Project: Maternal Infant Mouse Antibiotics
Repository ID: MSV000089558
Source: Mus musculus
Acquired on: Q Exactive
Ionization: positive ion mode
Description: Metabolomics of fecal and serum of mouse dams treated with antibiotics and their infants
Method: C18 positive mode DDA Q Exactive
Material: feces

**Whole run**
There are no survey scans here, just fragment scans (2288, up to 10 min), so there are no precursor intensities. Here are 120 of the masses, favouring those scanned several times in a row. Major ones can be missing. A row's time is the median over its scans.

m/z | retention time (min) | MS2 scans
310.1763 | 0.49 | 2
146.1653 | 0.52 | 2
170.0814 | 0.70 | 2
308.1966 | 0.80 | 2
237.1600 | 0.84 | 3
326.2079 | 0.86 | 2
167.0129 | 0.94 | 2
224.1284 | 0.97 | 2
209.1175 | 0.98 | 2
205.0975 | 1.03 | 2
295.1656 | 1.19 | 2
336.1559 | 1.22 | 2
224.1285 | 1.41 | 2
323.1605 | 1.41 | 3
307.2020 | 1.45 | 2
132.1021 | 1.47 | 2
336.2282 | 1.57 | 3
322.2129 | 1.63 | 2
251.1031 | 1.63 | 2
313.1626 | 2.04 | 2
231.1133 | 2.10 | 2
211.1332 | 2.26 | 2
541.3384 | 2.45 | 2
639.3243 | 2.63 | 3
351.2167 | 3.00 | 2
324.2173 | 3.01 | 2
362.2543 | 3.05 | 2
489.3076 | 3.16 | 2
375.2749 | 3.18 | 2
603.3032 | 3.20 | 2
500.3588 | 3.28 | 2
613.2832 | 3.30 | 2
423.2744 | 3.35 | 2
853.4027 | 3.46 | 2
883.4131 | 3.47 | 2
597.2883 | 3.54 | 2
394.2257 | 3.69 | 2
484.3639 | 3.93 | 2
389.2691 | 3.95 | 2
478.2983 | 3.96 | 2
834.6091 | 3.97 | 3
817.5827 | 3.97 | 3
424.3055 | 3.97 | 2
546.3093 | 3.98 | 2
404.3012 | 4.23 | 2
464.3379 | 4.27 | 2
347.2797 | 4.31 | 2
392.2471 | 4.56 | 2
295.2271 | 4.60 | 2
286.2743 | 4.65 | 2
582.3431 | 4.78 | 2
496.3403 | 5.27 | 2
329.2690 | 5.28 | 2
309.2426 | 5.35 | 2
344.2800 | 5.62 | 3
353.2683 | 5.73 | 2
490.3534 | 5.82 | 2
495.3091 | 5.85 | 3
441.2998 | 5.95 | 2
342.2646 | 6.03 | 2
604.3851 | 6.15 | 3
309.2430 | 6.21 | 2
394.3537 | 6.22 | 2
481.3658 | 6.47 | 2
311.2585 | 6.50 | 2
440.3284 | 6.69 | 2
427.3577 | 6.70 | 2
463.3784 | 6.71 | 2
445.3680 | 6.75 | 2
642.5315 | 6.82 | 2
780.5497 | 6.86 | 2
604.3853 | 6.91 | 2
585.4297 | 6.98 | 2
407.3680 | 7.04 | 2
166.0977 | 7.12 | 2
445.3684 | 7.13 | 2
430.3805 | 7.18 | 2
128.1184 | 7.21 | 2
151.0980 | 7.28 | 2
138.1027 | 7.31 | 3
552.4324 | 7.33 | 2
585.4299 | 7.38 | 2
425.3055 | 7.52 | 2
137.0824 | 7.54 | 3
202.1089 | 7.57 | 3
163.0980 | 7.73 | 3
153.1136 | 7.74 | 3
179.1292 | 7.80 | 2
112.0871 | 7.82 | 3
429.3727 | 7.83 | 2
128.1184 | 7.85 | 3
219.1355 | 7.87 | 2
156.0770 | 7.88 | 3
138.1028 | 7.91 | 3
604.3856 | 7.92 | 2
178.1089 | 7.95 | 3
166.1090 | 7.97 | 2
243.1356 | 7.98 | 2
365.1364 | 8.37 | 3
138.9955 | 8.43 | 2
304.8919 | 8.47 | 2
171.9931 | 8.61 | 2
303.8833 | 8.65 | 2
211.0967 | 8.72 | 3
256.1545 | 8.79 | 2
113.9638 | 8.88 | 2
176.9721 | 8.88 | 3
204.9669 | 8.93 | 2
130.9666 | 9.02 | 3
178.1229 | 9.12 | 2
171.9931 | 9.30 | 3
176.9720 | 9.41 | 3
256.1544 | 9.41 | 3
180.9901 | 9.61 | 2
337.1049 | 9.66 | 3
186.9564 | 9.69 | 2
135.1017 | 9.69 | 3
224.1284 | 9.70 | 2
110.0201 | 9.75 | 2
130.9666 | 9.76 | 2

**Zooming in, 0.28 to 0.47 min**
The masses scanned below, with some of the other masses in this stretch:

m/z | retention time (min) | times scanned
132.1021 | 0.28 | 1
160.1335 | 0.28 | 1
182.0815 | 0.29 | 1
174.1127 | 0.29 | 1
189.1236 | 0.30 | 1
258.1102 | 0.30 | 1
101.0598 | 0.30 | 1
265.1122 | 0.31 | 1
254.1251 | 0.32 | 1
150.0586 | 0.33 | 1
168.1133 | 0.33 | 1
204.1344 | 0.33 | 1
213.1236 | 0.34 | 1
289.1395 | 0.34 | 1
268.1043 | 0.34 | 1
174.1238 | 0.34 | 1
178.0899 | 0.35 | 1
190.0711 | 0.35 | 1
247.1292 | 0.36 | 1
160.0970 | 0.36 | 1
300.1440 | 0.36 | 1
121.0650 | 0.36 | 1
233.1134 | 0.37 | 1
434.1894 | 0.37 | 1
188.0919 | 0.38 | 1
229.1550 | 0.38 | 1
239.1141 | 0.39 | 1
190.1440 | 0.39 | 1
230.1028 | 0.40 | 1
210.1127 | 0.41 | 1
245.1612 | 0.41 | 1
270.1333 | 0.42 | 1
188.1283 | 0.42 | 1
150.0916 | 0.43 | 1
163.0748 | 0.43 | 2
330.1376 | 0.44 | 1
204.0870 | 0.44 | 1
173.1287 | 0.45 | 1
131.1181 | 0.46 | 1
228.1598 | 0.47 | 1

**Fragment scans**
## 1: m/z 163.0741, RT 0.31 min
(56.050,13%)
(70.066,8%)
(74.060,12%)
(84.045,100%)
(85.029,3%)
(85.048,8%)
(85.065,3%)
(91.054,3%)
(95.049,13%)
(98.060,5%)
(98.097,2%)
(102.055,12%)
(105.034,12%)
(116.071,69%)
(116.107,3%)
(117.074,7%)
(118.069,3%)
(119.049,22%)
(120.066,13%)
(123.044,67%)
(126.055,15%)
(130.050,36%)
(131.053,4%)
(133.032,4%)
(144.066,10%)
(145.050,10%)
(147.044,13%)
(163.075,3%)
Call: Small ions: 123.044 C7H7O2+, 95.049 C6H7O+, 70.066 C4H8N+, 56.050 C3H6N+. No formula scored well. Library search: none.

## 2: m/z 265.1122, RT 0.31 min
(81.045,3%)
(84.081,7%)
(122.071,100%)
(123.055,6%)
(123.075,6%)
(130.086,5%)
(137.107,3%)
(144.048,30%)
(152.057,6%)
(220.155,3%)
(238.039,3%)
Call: Ion formula C12H17N4OS+; adduct and structure open. Confidence 1.00. Class: Diazines.
Peak formulas, by exact mass:
84.081: C5H10N+
122.071: C6H8N3+
123.055: C6H7N2O+
144.048: C6H10NOS+

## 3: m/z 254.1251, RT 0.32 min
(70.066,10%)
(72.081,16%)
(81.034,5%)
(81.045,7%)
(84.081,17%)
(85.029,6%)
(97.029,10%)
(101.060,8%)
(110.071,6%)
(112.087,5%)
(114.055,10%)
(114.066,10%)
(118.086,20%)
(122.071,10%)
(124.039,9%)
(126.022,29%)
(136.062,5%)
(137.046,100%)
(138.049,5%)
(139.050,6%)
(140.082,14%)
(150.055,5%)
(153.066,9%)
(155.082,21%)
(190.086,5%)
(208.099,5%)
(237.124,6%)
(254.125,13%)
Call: Tentative composition C10H16N5O3+. Confidence 0.84.
Peak formulas, by exact mass:
70.066: C4H8N+
72.081: C4H10N+
81.034: C5H5O+
81.045: C4H5N2+
84.081: C5H10N+
85.029: C4H5O2+
97.029: C5H5O2+
101.060: C5H9O2+
110.071: C5H8N3+
112.087: C5H10N3+
114.055: C5H8NO2+
114.066: C4H8N3O+
118.086: C5H12NO2+
122.071: C6H8N3+
124.039: C6H6NO2+
136.062: C5H6N5+
137.046: C5H5N4O+
140.082: C6H10N3O+
150.055: C8H8NO2+
153.066: C7H9N2O2+
155.082: C7H11N2O2+
254.125: C10H16N5O3+ (precursor)

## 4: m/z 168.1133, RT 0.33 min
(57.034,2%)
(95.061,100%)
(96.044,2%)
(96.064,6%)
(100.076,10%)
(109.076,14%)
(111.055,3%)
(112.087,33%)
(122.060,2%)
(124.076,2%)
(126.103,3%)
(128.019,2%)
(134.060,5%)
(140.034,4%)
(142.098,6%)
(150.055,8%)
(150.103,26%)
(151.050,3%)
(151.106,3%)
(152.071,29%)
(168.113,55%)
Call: Level 3: C8H13N3O | [M+H]+ | CCC(=O)NCCc1c[nH]cn1 or isomer.
Peak formulas, by exact mass:
57.034: C3H5O+
95.061: C5H7N2+
96.044: C5H6NO+
109.076: C6H9N2+
112.087: C5H10N3+
122.060: C7H8NO+
150.103: C8H12N3+
168.113: C8H14N3O+ (precursor)

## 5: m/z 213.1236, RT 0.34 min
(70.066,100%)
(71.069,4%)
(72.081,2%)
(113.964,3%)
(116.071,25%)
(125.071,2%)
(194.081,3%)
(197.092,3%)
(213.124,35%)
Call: Ion formula C10H17N2O3+; adduct and structure open. Confidence 1.00. Class: Carboxylic acids and derivatives.
Peak formulas, by exact mass:
70.066: C4H8N+
116.071: C5H10NO2+
213.124: C10H17N2O3+ (precursor)

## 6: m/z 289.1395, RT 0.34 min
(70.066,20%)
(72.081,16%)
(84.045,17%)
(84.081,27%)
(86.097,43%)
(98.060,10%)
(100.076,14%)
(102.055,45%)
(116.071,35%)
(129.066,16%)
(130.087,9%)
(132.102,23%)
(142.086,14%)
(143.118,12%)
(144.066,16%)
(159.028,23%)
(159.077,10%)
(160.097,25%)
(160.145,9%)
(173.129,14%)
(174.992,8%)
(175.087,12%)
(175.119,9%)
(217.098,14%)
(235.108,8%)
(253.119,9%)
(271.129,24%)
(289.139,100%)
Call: C12H21N2O6+; most likely C12H20N2O6 as [M+H]+. No structure assigned. Confidence 0.98. Class: Carboxylic acids and derivatives.
Peak formulas, by exact mass:
70.066: C4H8N+
72.081: C4H10N+
84.045: C4H6NO+
84.081: C5H10N+
86.097: C5H12N+
98.060: C5H8NO+
100.076: C5H10NO+
102.055: C4H8NO2+
116.071: C5H10NO2+
129.066: C5H9N2O2+
130.087: C6H12NO2+
132.102: C6H14NO2+
142.086: C7H12NO2+
143.118: C7H15N2O+
144.066: C6H10NO3+
159.077: C6H11N2O3+
160.097: C7H14NO3+
173.129: C8H17N2O2+
175.087: C10H11N2O+
217.098: C12H13N2O2+
235.108: C12H15N2O3+
253.119: C12H17N2O4+
271.129: C12H19N2O5+
289.139: C12H21N2O6+ (precursor)

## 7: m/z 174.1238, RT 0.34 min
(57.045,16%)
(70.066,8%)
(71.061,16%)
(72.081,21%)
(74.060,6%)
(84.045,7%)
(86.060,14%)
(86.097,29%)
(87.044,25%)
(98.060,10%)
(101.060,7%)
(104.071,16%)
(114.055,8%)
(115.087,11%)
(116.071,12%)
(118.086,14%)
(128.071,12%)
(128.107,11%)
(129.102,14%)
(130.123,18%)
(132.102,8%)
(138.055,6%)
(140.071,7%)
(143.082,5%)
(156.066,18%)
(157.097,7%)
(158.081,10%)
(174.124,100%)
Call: C7H16N3O2+; most likely C7H15N3O2 as [M+H]+. No structure assigned. Confidence 0.81.
Peak formulas, by exact mass:
57.045: C2H5N2+
70.066: C4H8N+
71.061: C3H7N2+
72.081: C4H10N+
74.060: C3H8NO+
84.045: C4H6NO+
86.060: C4H8NO+
86.097: C5H12N+
87.044: C4H7O2+
98.060: C5H8NO+
101.060: C5H9O2+
104.071: C4H10NO2+
114.055: C5H8NO2+
115.087: C5H11N2O+
116.071: C5H10NO2+
118.086: C5H12NO2+
128.071: C6H10NO2+
129.102: C6H13N2O+
132.102: C6H14NO2+
143.082: C6H11N2O2+
157.097: C7H13N2O2+
174.124: C7H16N3O2+ (precursor)

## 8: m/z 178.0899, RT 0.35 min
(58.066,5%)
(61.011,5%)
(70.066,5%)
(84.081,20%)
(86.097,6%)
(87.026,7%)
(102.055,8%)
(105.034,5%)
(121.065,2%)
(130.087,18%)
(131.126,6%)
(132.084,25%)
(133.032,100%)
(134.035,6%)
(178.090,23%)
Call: C7H16NO2S+; most likely C7H15NO2S as [M+H]+. No structure assigned. Confidence 0.99. Class: Carboxylic acids and derivatives.
Peak formulas, by exact mass:
58.066: C3H8N+
61.011: C2H5S+
70.066: C4H8N+
84.081: C5H10N+
86.097: C5H12N+
87.026: C4H7S+
102.055: C4H8NO2+
130.087: C6H12NO2+
132.084: C6H14NS+
133.032: C5H9O2S+
178.090: C7H16NO2S+ (precursor)
Structure candidates for C7H15NO2S [M+H]+, most likely first:
2-(dimethylamino)-4-methylsulfanylbutanoic acid, CSCCC(C(=O)O)N(C)C (0.35)
2-(ethylamino)-4-methylsulfanylbutanoic acid, CCNC(CCSC)C(=O)O (0.06)
none of these (0.59)

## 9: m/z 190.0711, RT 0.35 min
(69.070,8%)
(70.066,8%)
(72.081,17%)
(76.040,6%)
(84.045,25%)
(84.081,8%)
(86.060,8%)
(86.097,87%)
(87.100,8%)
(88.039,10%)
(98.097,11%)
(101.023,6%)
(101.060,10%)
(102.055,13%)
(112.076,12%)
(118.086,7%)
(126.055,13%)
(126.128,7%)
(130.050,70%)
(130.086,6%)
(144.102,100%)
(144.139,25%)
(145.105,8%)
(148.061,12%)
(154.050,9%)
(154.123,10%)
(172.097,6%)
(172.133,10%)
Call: Ion formula C7H12NO5+; adduct and structure open. Confidence 1.00. Class: Carboxylic acids and derivatives.
Peak formulas, by exact mass:
69.070: C5H9+
70.066: C4H8N+
72.081: C4H10N+
76.040: C2H6NO2+
84.045: C4H6NO+
84.081: C5H10N+
86.060: C4H8NO+
88.039: C3H6NO2+
101.023: C4H5O3+
101.060: C5H9O2+
102.055: C4H8NO2+
112.076: C6H10NO+
118.086: C5H12NO2+
126.055: C6H8NO2+
130.050: C5H8NO3+
148.061: C5H10NO4+
154.050: C7H8NO3+

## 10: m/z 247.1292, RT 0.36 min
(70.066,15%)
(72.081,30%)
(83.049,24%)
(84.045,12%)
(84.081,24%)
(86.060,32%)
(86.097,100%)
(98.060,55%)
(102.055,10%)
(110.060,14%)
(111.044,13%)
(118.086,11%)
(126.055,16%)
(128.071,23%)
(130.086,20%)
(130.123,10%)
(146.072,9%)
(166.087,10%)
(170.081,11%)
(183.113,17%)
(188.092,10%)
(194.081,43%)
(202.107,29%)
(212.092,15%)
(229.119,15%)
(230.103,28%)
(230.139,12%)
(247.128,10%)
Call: C10H19N2O5+; most likely C10H18N2O5 as [M+H]+. No structure assigned. Confidence 0.82.
Peak formulas, by exact mass:
70.066: C4H8N+
72.081: C4H10N+
83.049: C5H7O+
84.045: C4H6NO+
84.081: C5H10N+
86.060: C4H8NO+
86.097: C5H12N+
98.060: C5H8NO+
102.055: C4H8NO2+
110.060: C6H8NO+
111.044: C6H7O2+
118.086: C5H12NO2+
126.055: C6H8NO2+
128.071: C6H10NO2+
130.086: C6H12NO2+
130.123: C7H16NO+
166.087: C9H12NO2+
170.081: C8H12NO3+
183.113: C9H15N2O2+
188.092: C8H14NO4+
194.081: C10H12NO3+
202.107: C9H16NO4+
212.092: C10H14NO4+
229.119: C10H17N2O4+
230.103: C10H16NO5+
247.128: C10H19N2O5+ (precursor)
Structure candidates for C10H18N2O5 [M+H]+, most likely first:
2-(5-aminopentanoylamino)pentanedioic acid, NCCCCC(=O)NC(CCC(=O)O)C(=O)O (0.04)
2-(4-aminobutanoylamino)hexanedioic acid, NCCCC(=O)NC(CCCC(=O)O)C(=O)O (0.04)
gamma-glutamylvaline, CC(C)C(NC(=O)CCC(N)C(=O)O)C(=O)O (0.03)
none of these (0.89)

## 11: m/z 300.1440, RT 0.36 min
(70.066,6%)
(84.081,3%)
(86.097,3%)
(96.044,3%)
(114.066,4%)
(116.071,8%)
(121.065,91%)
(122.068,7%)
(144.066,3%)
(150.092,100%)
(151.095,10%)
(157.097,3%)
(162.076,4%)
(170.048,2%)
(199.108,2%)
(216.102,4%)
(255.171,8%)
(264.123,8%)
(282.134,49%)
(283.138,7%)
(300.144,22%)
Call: C14H22NO6+; most likely C14H21NO6 as [M+H]+. No structure assigned. Confidence 1.00.
Peak formulas, by exact mass:
70.066: C4H8N+
116.071: C5H10NO2+
121.065: C8H9O+
150.092: C9H12NO+
162.076: C6H12NO4+
264.123: C14H18NO4+
282.134: C14H20NO5+
300.144: C14H22NO6+ (precursor)
Structure candidates for C14H21NO6 [M+H]+, most likely first:
OCC1OC(O)(CNCCc2ccc(O)cc2)C(O)C1O (in silico) (0.07)
O=C(CNCCc1ccc(O)cc1)C(O)C(O)C(O)CO (in silico) (0.07)
none of these (0.86)

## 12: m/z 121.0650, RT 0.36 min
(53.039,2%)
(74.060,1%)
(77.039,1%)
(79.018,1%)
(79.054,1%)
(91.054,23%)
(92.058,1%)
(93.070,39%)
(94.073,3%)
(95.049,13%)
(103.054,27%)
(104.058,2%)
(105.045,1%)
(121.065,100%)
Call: Ion formula C8H9O+; adduct and structure open. Confidence 1.00.
Peak formulas, by exact mass:
53.039: C4H5+
91.054: C7H7+
93.070: C7H9+
95.049: C6H7O+
103.054: C8H7+
121.065: C8H9O+ (precursor)

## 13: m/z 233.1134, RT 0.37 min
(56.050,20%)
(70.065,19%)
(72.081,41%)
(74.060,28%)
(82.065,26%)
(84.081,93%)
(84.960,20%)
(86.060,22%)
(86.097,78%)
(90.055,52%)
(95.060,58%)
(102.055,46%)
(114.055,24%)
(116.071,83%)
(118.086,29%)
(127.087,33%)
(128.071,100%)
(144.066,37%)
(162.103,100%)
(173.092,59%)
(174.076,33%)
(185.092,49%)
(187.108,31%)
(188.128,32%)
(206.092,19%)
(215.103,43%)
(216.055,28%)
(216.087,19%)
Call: C9H17N2O5+; most likely C9H16N2O5 as [M+H]+. No structure assigned. Confidence 0.90. Class: Carboxylic acids and derivatives.
Peak formulas, by exact mass:
56.050: C3H6N+
70.065: C4H8N+
72.081: C4H10N+
74.060: C3H8NO+
82.065: C5H8N+
84.081: C5H10N+
86.060: C4H8NO+
86.097: C5H12N+
90.055: C3H8NO2+
95.060: C5H7N2+
102.055: C4H8NO2+
114.055: C5H8NO2+
116.071: C5H10NO2+
118.086: C5H12NO2+
127.087: C6H11N2O+
128.071: C6H10NO2+
144.066: C6H10NO3+
173.092: C7H13N2O3+
174.076: C7H12NO4+
185.092: C8H13N2O3+
187.108: C8H15N2O3+
215.103: C9H15N2O4+
216.087: C9H14NO5+

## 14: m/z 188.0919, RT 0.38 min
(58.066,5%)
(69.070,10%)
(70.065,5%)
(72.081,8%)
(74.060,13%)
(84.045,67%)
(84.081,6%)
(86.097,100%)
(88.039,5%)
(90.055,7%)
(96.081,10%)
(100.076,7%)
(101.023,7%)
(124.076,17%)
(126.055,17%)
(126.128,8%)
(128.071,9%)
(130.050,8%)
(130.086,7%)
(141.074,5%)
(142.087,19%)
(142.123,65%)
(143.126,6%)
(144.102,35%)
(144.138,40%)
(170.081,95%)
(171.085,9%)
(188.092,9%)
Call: Ion formula C8H14NO4+; adduct and structure open. Confidence 0.98. Class: Carboxylic acids and derivatives.
Peak formulas, by exact mass:
58.066: C3H8N+
69.070: C5H9+
70.065: C4H8N+
72.081: C4H10N+
74.060: C3H8NO+
84.045: C4H6NO+
84.081: C5H10N+
86.097: C5H12N+
88.039: C3H6NO2+
90.055: C3H8NO2+
96.081: C6H10N+
100.076: C5H10NO+
101.023: C4H5O3+
124.076: C7H10NO+
126.055: C6H8NO2+
128.071: C6H10NO2+
130.050: C5H8NO3+
130.086: C6H12NO2+
142.087: C7H12NO2+
144.102: C7H14NO2+
170.081: C8H12NO3+
188.092: C8H14NO4+ (precursor)

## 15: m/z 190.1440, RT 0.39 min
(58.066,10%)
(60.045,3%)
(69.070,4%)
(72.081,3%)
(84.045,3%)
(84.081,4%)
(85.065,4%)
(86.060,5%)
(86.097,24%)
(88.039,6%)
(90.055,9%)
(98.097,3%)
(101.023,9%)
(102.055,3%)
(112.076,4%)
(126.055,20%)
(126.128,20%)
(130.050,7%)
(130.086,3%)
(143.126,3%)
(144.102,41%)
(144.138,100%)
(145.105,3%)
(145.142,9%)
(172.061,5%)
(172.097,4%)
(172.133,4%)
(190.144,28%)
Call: C9H20NO3+; most likely C9H19NO3 as [M+H]+. No structure assigned. Confidence 0.99. Class: Carboxylic acids and derivatives.
Peak formulas, by exact mass:
58.066: C3H8N+
69.070: C5H9+
86.060: C4H8NO+
86.097: C5H12N+
88.039: C3H6NO2+
90.055: C3H8NO2+
101.023: C4H5O3+
112.076: C6H10NO+
126.128: C8H16N+
144.102: C7H14NO2+
144.138: C8H18NO+
172.133: C9H18NO2+
190.144: C9H20NO3+ (precursor)
Structure candidates for C9H19NO3 [M+H]+, most likely first:
CCC(C)C(NC(C)CO)C(=O)O (0.10)
none of these (0.90)

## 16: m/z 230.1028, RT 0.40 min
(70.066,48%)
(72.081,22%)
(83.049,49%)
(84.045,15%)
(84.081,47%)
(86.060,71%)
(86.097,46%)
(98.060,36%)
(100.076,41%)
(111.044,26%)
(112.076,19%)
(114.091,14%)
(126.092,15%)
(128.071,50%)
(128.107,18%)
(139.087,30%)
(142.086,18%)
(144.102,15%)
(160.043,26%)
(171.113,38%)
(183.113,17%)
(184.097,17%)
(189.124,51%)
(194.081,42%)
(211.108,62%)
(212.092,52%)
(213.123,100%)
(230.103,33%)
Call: Appears at about the same time as scan 10, and together they fit one molecule, C10H18N2O5, as [M+H]+ there and [M+H-NH3]+ here. So this ion is probably C10H16NO5+.
Peak formulas, by exact mass:
70.066: C4H8N+
72.081: C4H10N+
83.049: C5H7O+
84.045: C4H6NO+
84.081: C5H10N+
86.060: C4H8NO+
86.097: C5H12N+
98.060: C5H8NO+
100.076: C5H10NO+
111.044: C6H7O2+
112.076: C6H10NO+
114.091: C6H12NO+
126.092: C7H12NO+
128.071: C6H10NO2+
128.107: C7H14NO+
142.086: C7H12NO2+
144.102: C7H14NO2+
184.097: C9H14NO3+
194.081: C10H12NO3+
212.092: C10H14NO4+
230.103: C10H16NO5+ (precursor)

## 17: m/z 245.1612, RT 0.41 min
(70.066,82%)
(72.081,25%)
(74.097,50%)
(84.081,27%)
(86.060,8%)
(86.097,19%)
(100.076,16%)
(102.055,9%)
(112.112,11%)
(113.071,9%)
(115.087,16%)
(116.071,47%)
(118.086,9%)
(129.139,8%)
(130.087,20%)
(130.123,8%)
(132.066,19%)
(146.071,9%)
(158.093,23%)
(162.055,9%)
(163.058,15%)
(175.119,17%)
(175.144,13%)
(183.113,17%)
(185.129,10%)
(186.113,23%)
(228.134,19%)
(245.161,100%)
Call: C10H21N4O3+; most likely C10H20N4O3 as [M+H]+. No structure assigned. Confidence 0.85. Class: Carboxylic acids and derivatives.
Peak formulas, by exact mass:
70.066: C4H8N+
72.081: C4H10N+
74.097: C4H12N+
84.081: C5H10N+
86.060: C4H8NO+
86.097: C5H12N+
100.076: C5H10NO+
102.055: C4H8NO2+
112.112: C7H14N+
113.071: C5H9N2O+
115.087: C5H11N2O+
116.071: C5H10NO2+
118.086: C5H12NO2+
129.139: C7H17N2+
130.087: C6H12NO2+
130.123: C7H16NO+
132.066: C5H10NO3+
146.071: C8H8N3+
158.093: C6H12N3O2+
175.119: C6H15N4O2+
175.144: C8H19N2O2+
183.113: C9H15N2O2+
185.129: C9H17N2O2+
186.113: C9H16NO3+
228.134: C10H18N3O3+
245.161: C10H21N4O3+ (precursor)
Structure candidates for C10H20N4O3 [M+H]+, most likely first:
C4:0 N-Acyl Arginine, CCCC(=O)NC(CCCNC(=N)N)C(=O)O (in silico) (0.07)
CC(C)C(=O)NC(CCCNC(=N)N)C(=O)O (in silico) (0.04)
none of these (0.89)

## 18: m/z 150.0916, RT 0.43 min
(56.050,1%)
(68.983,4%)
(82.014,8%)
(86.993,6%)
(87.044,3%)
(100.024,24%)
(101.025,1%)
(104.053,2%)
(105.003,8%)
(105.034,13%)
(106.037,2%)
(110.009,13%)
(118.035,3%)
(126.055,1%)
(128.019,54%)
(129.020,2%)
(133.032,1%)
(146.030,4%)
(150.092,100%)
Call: Tentative composition C9H12NO+. A better scan would help confirm this.

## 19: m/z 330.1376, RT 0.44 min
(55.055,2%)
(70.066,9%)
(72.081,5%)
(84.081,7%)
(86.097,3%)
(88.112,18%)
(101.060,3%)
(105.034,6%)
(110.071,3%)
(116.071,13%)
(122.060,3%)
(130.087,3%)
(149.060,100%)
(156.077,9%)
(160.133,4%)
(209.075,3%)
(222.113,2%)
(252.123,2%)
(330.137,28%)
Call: Small ions: 156.077 C6H10N3O2+, 116.071 C5H10NO2+, 88.112 C5H14N+, 84.081 C5H10N+, 72.081 C4H10N+, 70.066 C4H8N+. Ranked ion formulas (unconfirmed): C15H24NO5S+ 0.29. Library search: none.

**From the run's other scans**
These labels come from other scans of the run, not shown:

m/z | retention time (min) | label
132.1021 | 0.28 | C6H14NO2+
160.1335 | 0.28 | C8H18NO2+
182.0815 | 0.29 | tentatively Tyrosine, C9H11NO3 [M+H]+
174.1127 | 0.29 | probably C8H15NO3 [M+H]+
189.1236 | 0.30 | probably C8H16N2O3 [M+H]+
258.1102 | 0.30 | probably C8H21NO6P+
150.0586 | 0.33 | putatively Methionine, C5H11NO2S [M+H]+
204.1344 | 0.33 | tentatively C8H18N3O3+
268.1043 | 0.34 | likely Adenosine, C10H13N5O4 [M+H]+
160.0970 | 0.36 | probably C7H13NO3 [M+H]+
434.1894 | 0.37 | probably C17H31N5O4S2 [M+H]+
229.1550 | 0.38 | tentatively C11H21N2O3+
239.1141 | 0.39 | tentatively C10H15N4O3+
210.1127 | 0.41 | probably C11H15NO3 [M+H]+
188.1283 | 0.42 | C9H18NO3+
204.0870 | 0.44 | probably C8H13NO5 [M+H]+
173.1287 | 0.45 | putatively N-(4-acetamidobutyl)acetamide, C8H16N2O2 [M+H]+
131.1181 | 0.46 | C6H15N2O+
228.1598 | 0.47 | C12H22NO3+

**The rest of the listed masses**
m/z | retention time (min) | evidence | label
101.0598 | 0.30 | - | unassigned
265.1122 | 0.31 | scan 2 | C12H17N4OS+
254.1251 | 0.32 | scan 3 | tentatively C10H16N5O3+
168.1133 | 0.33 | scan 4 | tentatively CCC(=O)NCCc1c[nH]cn1 or an isomer, C8H13N3O [M+H]+
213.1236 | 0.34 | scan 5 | C10H17N2O3+
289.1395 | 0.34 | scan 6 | probably C12H20N2O6 [M+H]+
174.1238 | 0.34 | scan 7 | probably C7H15N3O2 [M+H]+
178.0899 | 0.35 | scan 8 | probably C7H15NO2S [M+H]+
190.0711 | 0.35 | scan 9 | C7H12NO5+
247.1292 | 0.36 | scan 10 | probably C10H18N2O5 [M+H]+
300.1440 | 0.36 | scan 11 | probably C14H21NO6 [M+H]+
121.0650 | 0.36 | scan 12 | C8H9O+
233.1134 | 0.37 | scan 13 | probably C9H16N2O5 [M+H]+
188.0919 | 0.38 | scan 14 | C8H14NO4+
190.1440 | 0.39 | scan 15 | probably C9H19NO3 [M+H]+
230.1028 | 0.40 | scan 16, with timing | probably [M+H-NH3]+ of the molecule that gives 247.1292 (C10H18N2O5)
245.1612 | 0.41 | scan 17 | probably C10H20N4O3 [M+H]+
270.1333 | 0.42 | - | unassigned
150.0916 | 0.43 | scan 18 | tentatively C9H12NO+
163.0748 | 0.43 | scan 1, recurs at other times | unassigned (perhaps background, or a peak's tail)
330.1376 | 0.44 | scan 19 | unassigned

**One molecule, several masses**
- At 0.36 min, 2 masses probably come from one molecule, C10H18N2O5: 247.1292 [M+H]+ and 230.1028 [M+H-NH3]+.